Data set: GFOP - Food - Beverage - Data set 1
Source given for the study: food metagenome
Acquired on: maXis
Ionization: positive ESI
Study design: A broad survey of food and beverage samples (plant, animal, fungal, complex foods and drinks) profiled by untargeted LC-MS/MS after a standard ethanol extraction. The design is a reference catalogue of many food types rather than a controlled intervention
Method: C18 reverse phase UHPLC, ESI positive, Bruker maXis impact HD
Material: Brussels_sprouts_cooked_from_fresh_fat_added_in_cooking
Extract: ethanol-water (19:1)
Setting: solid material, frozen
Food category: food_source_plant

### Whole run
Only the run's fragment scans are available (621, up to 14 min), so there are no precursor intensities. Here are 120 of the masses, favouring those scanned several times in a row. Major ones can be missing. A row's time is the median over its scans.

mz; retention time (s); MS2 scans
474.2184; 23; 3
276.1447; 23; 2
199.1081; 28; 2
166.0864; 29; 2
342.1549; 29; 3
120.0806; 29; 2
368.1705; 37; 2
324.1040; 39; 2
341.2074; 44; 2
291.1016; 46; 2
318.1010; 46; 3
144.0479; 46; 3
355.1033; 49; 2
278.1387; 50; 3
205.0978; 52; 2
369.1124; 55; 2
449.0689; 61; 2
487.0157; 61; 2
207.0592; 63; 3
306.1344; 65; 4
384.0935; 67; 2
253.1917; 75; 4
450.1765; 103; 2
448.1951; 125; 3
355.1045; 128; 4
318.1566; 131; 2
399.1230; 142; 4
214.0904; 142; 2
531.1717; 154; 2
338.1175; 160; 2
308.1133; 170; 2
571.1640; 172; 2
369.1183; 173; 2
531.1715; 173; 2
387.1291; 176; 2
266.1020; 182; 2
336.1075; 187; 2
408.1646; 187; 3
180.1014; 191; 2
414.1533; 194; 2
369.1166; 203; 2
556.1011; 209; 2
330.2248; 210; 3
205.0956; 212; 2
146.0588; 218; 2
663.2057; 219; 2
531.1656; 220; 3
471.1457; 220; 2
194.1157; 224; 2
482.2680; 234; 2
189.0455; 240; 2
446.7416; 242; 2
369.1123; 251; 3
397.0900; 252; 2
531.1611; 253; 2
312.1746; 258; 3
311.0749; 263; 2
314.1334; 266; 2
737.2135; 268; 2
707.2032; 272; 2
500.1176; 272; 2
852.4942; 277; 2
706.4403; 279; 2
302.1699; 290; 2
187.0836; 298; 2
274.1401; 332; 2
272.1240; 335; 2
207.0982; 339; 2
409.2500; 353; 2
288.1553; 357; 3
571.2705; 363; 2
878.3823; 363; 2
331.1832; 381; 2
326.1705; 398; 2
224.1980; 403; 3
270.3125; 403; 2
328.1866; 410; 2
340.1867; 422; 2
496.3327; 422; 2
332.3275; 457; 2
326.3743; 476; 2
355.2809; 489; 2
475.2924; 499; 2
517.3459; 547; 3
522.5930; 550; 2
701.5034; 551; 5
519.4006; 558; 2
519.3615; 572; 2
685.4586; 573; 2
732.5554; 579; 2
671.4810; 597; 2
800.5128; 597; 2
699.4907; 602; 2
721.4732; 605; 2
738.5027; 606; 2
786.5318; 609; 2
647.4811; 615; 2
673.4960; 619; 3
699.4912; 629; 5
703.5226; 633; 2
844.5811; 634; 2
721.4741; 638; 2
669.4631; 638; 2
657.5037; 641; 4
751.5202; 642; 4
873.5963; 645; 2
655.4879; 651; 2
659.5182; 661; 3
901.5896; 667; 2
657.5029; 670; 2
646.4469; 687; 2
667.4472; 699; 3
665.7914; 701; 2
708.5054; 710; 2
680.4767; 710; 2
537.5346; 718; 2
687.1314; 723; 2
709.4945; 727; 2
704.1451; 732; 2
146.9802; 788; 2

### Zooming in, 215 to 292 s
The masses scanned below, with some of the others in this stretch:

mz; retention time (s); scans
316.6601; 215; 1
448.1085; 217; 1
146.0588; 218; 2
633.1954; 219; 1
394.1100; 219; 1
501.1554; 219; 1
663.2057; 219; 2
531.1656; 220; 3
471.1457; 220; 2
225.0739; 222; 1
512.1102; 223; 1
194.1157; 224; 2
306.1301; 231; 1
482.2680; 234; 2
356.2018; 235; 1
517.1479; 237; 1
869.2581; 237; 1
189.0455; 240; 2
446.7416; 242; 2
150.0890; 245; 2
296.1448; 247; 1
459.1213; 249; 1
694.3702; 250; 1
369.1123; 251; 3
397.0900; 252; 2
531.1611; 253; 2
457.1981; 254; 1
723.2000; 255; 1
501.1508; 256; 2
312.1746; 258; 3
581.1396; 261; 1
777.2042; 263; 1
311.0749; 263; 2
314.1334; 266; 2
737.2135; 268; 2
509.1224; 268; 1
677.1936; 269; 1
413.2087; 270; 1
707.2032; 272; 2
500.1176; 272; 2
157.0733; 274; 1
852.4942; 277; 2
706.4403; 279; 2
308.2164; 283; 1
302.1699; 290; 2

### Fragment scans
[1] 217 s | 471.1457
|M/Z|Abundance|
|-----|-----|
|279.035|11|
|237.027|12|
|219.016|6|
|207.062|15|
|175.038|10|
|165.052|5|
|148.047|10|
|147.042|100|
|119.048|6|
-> Best ion formula, uncertain: C21H27O12+. Estimated probability 0.87.
Chance of each structure: 0.20 O=C(C=Cc1ccc(O)cc1)OCC1OC(O)C(OC2OC(CO)C(O)C(O)C2O)C(O)C1O as [M+H-H2O]+; 0.03 CC(CC(=O)O)(CC(=O)O)OC1OC(COC(=O)C=Cc2ccc(O)cc2)C(O)C(O)C1O as [M+H]+; 0.77 not listed
Peak formulas, by exact mass: 119.048 C8H7O+; 147.042 C9H7O2+; 165.052 C9H9O3+; 175.038 C10H7O3+; 207.062 C11H11O4+; 279.035 C9H11O10+

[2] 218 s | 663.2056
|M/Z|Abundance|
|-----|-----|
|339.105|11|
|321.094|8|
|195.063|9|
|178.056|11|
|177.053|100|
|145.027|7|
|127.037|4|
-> Tentatively COc1cc(C=CC(=O)OCC2OC(OC3(CO)OC(CO)C(O)C3O)C(O)C(O)C2OC2OC(CO)C(O)C(O)C2O)ccc1O or a related isomer (C28H40O19, [M+H-H2O]+). Estimated probability 0.51.
Peak formulas, by exact mass: 127.037 C6H7O3+; 145.027 C9H5O2+; 177.053 C10H9O3+; 195.063 C10H11O4+; 339.105 C16H19O8+

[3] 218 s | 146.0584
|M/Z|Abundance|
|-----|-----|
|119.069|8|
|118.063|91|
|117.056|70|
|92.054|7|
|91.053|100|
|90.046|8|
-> Composition C9H8NO+; not identified further. Estimated probability 1.00.
Peak formulas, by exact mass: 91.053 C7H7+; 118.063 C8H8N+

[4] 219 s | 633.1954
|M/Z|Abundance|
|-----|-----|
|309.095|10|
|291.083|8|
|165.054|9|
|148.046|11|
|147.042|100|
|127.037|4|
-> Best ion formula, uncertain: C27H37O17+. Estimated probability 0.89.
Peak formulas, by exact mass: 127.037 C6H7O3+; 147.042 C9H7O2+; 165.054 C9H9O3+; 309.095 C15H17O7+

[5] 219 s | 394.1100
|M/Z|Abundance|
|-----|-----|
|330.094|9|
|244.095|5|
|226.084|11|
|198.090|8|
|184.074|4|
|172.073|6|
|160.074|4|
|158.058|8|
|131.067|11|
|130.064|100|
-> C18H20NO9+; most likely C18H19NO9 as [M+H]+. No structure assigned. Estimated probability 0.97.
Peak formulas, by exact mass: 130.064 C9H8N+; 158.058 C10H8NO+; 160.074 C10H10NO+; 172.073 C11H10NO+; 198.090 C13H12NO+; 226.084 C14H12NO2+; 244.095 C14H14NO3+; 330.094 C17H16NO6+

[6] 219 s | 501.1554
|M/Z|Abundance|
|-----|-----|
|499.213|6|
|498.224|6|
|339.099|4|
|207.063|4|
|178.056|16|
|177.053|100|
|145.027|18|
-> C22H29O13+; most likely C22H30O14 as [M+H-H2O]+. No structure assigned. Estimated probability 0.85.
Chance of each structure for C22H30O14 [M+H-H2O]+: 0.08 Sibiricose A5, COc1cc(C=CC(=O)OC2C(O)C(CO)OC2(CO)OC2OC(CO)C(O)C(O)C2O)ccc1O; 0.06 Arillatose B, COc1cc(C=CC(=O)OCC2OC(OC3(CO)OC(CO)C(O)C3O)C(O)C(O)C2O)ccc1O; 0.86 not listed
Peak formulas, by exact mass: 145.027 C9H5O2+; 177.053 C10H9O3+; 207.063 C11H11O4+

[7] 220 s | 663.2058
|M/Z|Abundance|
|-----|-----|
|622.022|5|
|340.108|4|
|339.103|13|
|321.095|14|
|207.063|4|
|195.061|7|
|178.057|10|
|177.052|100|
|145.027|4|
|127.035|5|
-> Tentatively COc1cc(C=CC(=O)OCC2OC(OC3(CO)OC(CO)C(O)C3O)C(O)C(O)C2OC2OC(CO)C(O)C(O)C2O)ccc1O or a related isomer (C28H40O19, [M+H-H2O]+). Estimated probability 0.51.
Peak formulas, by exact mass: 145.027 C9H5O2+; 177.052 C10H9O3+; 207.063 C11H11O4+; 321.095 C16H17O7+

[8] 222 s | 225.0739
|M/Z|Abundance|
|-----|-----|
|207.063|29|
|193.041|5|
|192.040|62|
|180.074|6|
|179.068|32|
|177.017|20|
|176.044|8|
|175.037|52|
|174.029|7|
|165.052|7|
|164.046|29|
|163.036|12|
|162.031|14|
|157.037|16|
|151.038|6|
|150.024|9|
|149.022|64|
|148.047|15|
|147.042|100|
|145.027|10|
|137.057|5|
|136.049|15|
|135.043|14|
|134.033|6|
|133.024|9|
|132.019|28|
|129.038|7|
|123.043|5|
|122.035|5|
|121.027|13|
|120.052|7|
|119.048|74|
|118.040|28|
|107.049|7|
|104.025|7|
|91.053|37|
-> [M+H]+ of C11H12O5; best candidate, uncertain: Sinapic acid, COc1cc(C=CC(=O)O)cc(OC)c1O. Estimated probability 0.56.
Chance of each structure for C11H12O5 [M+H]+: 0.56 Sinapic acid, COc1cc(C=CC(=O)O)cc(OC)c1O; 0.08 3-(3-hydroxy-4,5-dimethoxyphenyl)prop-2-enoic acid, COc1cc(C=CC(=O)O)cc(O)c1OC; 0.36 not listed
Peak formulas, by exact mass: 91.053 C7H7+; 107.049 C7H7O+; 119.048 C8H7O+; 121.027 C7H5O2+; 123.043 C7H7O2+; 135.043 C8H7O2+; 145.027 C9H5O2+; 147.042 C9H7O2+; 149.022 C8H5O3+; 151.038 C8H7O3+; 175.037 C10H7O3+; 177.017 C9H5O4+; 179.068 C10H11O3+; 207.063 C11H11O4+

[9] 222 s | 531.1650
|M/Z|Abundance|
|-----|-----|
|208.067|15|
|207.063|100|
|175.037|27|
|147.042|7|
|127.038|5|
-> C23H31O14+; most likely C23H32O15 as [M+H-H2O]+. No structure assigned. A better scan would help confirm this. Estimated probability 0.91.
Peak formulas, by exact mass: 127.038 C6H7O3+; 147.042 C9H7O2+; 175.037 C10H7O3+; 207.063 C11H11O4+

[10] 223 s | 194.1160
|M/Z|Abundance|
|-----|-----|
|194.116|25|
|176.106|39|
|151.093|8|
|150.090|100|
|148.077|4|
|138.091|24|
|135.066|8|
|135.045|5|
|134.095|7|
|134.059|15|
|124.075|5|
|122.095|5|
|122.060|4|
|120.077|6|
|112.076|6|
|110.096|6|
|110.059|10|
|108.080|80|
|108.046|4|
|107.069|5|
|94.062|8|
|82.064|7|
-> Composition C11H16NO2+; not identified further. Estimated probability 0.99.
Peak formulas, by exact mass: 82.064 C5H8N+; 108.080 C7H10N+; 110.059 C6H8NO+; 110.096 C7H12N+; 112.076 C6H10NO+; 122.060 C7H8NO+; 122.095 C8H12N+; 124.075 C7H10NO+; 134.059 C8H8NO+; 134.095 C9H12N+; 135.045 C8H7O2+; 138.091 C8H12NO+; 148.077 C9H10NO+; 150.090 C9H12NO+; 176.106 C11H14NO+; 194.116 C11H16NO2+ precursor

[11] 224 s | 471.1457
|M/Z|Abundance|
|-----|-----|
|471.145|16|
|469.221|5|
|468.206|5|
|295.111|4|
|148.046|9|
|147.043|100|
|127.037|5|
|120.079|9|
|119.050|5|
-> Best ion formula, uncertain: C21H27O12+. Estimated probability 0.75.
Chance of each structure for C21H28O13 [M+H-H2O]+: 0.19 O=C(C=Cc1ccc(O)cc1)OCC1OC(O)C(OC2OC(CO)C(O)C(O)C2O)C(O)C1O; 0.81 not listed
Peak formulas, by exact mass: 119.050 C8H7O+; 127.037 C6H7O3+; 147.043 C9H7O2+; 471.145 C21H27O12+ precursor

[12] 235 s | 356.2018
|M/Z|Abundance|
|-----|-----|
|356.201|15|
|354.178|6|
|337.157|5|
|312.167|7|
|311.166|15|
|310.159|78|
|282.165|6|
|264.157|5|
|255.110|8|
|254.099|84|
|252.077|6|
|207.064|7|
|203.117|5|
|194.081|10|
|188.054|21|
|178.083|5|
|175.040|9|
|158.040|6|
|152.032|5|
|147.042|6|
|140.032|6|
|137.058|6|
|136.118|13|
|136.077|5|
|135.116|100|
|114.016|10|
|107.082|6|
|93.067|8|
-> C18H30NO6+; most likely C18H29NO6 as [M+H]+. No structure assigned. Estimated probability 0.76.
Peak formulas, by exact mass: 135.116 C10H15+; 136.077 C8H10NO+; 137.058 C8H9O2+; 175.040 C10H7O3+; 188.054 C7H10NO5+; 194.081 C10H12NO3+; 254.099 C12H16NO5+; 264.157 C15H22NO3+

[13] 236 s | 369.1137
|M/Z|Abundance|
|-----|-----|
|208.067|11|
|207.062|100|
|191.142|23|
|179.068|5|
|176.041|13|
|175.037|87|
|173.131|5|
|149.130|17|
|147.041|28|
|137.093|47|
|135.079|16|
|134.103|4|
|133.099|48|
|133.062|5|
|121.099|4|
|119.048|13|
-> Best ion formula, uncertain: C17H21O9+. A better scan would help confirm this. Estimated probability 0.85.
Chance of each structure for C17H22O10 [M+H-H2O]+: 0.11 COc1cc(C=CC(=O)OCC2OC(O)C(O)C(O)C2O)cc(OC)c1O; 0.10 Sinapoylhexoside, COc1cc(C=CC(=O)OC2OC(CO)C(O)C(O)C2O)cc(OC)c1O; 0.04 COc1cc(C=CC(=O)OCC(O)C(O)C(O)C(O)C=O)cc(OC)c1O; 0.75 not listed
Peak formulas, by exact mass: 119.048 C8H7O+; 121.099 C9H13+; 135.079 C9H11O+; 173.131 C13H17+; 175.037 C10H7O3+; 179.068 C10H11O3+; 191.142 C13H19O+; 207.062 C11H11O4+

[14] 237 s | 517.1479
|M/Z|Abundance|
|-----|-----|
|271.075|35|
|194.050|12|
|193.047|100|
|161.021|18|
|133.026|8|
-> Composition C22H29O14+; not identified further. Estimated probability 1.00.
Peak formulas, by exact mass: 133.026 C8H5O2+; 193.047 C10H9O4+; 271.075 C19H11O2+

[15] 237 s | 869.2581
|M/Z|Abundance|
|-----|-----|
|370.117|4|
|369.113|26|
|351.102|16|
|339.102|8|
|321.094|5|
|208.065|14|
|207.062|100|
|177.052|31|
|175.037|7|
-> Composition C39H49O22+; not identified further. Estimated probability 0.94.
Peak formulas, by exact mass: 175.037 C10H7O3+; 207.062 C11H11O4+; 321.094 C16H17O7+; 339.102 C23H15O3+; 351.102 C24H15O3+

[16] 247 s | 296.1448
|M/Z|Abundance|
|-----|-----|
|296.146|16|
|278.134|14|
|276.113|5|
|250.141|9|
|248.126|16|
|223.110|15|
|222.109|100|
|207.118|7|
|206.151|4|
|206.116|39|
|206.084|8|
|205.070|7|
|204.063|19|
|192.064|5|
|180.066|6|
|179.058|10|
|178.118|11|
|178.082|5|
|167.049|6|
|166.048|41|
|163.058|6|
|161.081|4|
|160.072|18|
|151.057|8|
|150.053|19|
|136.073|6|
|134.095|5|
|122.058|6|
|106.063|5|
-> Best ion formula, uncertain: C15H22NO5+. A better scan would help confirm this. Estimated probability 0.54.
Peak formulas, by exact mass: 106.063 C7H8N+; 122.058 C7H8NO+; 134.095 C9H12N+; 150.053 C8H8NO2+; 161.081 C7H13O4+; 163.058 C6H11O5+; 166.048 C8H8NO3+; 180.066 C9H10NO3+; 192.064 C10H10NO3+; 206.116 C12H16NO2+; 248.126 C14H18NO3+; 250.141 C14H20NO3+; 296.146 C15H22NO5+ precursor

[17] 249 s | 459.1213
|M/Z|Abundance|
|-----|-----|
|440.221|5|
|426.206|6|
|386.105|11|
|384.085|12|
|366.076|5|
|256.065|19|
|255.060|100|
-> Tentatively Phloridzin, O=C(CCc1ccc(O)cc1)c1c(O)cc(O)cc1OC1OC(CO)C(O)C(O)C1O or a related isomer (C21H24O10, [M+Na]+). A better scan would help confirm this. Estimated probability 0.65.
Peak formulas, by exact mass: 255.060 C13H12NaO4+

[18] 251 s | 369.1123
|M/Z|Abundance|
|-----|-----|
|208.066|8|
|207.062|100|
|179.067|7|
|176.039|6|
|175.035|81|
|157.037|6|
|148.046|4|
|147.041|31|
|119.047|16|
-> Best ion formula, uncertain: C17H21O9+. A better scan would help confirm this. Some main peaks are unassigned, so the spectrum may be mixed.

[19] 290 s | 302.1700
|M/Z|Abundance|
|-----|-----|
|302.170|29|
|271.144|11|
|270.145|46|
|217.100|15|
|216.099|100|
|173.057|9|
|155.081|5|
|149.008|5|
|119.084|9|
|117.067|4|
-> [M+H]+ of C18H23NO3, probably Spirotetramat BYI08330-enol, COC1CCC2(CC1)NC(=O)C(c1cc(C)ccc1C)=C2O. Estimated probability 0.81.
Chance of each structure for C18H23NO3 [M+H]+: 0.81 Spirotetramat BYI08330-enol, COC1CCC2(CC1)NC(=O)C(c1cc(C)ccc1C)=C2O; 0.05 COC1CCC2(C1)NC(=O)C(c1c(C)cc(C)cc1C)C2=O; 0.14 not listed
Peak formulas, by exact mass: 119.084 C9H11+; 173.057 C11H9O2+; 216.099 C13H14NO2+

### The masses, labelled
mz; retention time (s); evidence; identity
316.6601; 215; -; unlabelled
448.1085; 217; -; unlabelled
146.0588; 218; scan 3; C9H8NO+
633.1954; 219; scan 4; tentatively C27H37O17+
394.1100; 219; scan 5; probably C18H19NO9 [M+H]+
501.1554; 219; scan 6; probably C22H30O14 [M+H-H2O]+
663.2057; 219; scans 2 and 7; tentatively COc1cc(C=CC(=O)OCC2OC(OC3(CO)OC(CO)C(O)C3O)C(O)C(O)C2OC2OC(CO)C(O)C(O)C2O)ccc1O or an isomer, C28H40O19 [M+H-H2O]+
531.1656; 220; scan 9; probably C23H32O15 [M+H-H2O]+
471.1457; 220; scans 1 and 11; tentatively C21H27O12+
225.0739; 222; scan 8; tentatively Sinapic acid, C11H12O5 [M+H]+
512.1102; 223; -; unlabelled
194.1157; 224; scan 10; C11H16NO2+
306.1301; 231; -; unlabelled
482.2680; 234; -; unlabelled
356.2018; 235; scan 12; probably C18H29NO6 [M+H]+
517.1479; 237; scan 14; C22H29O14+
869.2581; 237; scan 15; C39H49O22+
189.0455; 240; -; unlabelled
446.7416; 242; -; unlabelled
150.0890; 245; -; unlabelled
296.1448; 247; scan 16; tentatively C15H22NO5+
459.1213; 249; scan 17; tentatively Phloridzin or an isomer, C21H24O10 [M+Na]+
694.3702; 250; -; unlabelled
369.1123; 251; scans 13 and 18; tentatively C17H21O9+
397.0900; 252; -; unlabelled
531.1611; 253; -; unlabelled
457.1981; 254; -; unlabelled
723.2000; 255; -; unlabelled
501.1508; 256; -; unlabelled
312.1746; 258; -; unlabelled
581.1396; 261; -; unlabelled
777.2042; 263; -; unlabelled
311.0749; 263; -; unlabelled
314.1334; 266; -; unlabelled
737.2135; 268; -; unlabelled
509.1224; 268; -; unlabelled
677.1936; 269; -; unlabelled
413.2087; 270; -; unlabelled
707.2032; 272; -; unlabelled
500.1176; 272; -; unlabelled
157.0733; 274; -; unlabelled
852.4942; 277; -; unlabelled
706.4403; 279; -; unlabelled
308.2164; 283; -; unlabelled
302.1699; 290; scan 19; likely Spirotetramat BYI08330-enol, C18H23NO3 [M+H]+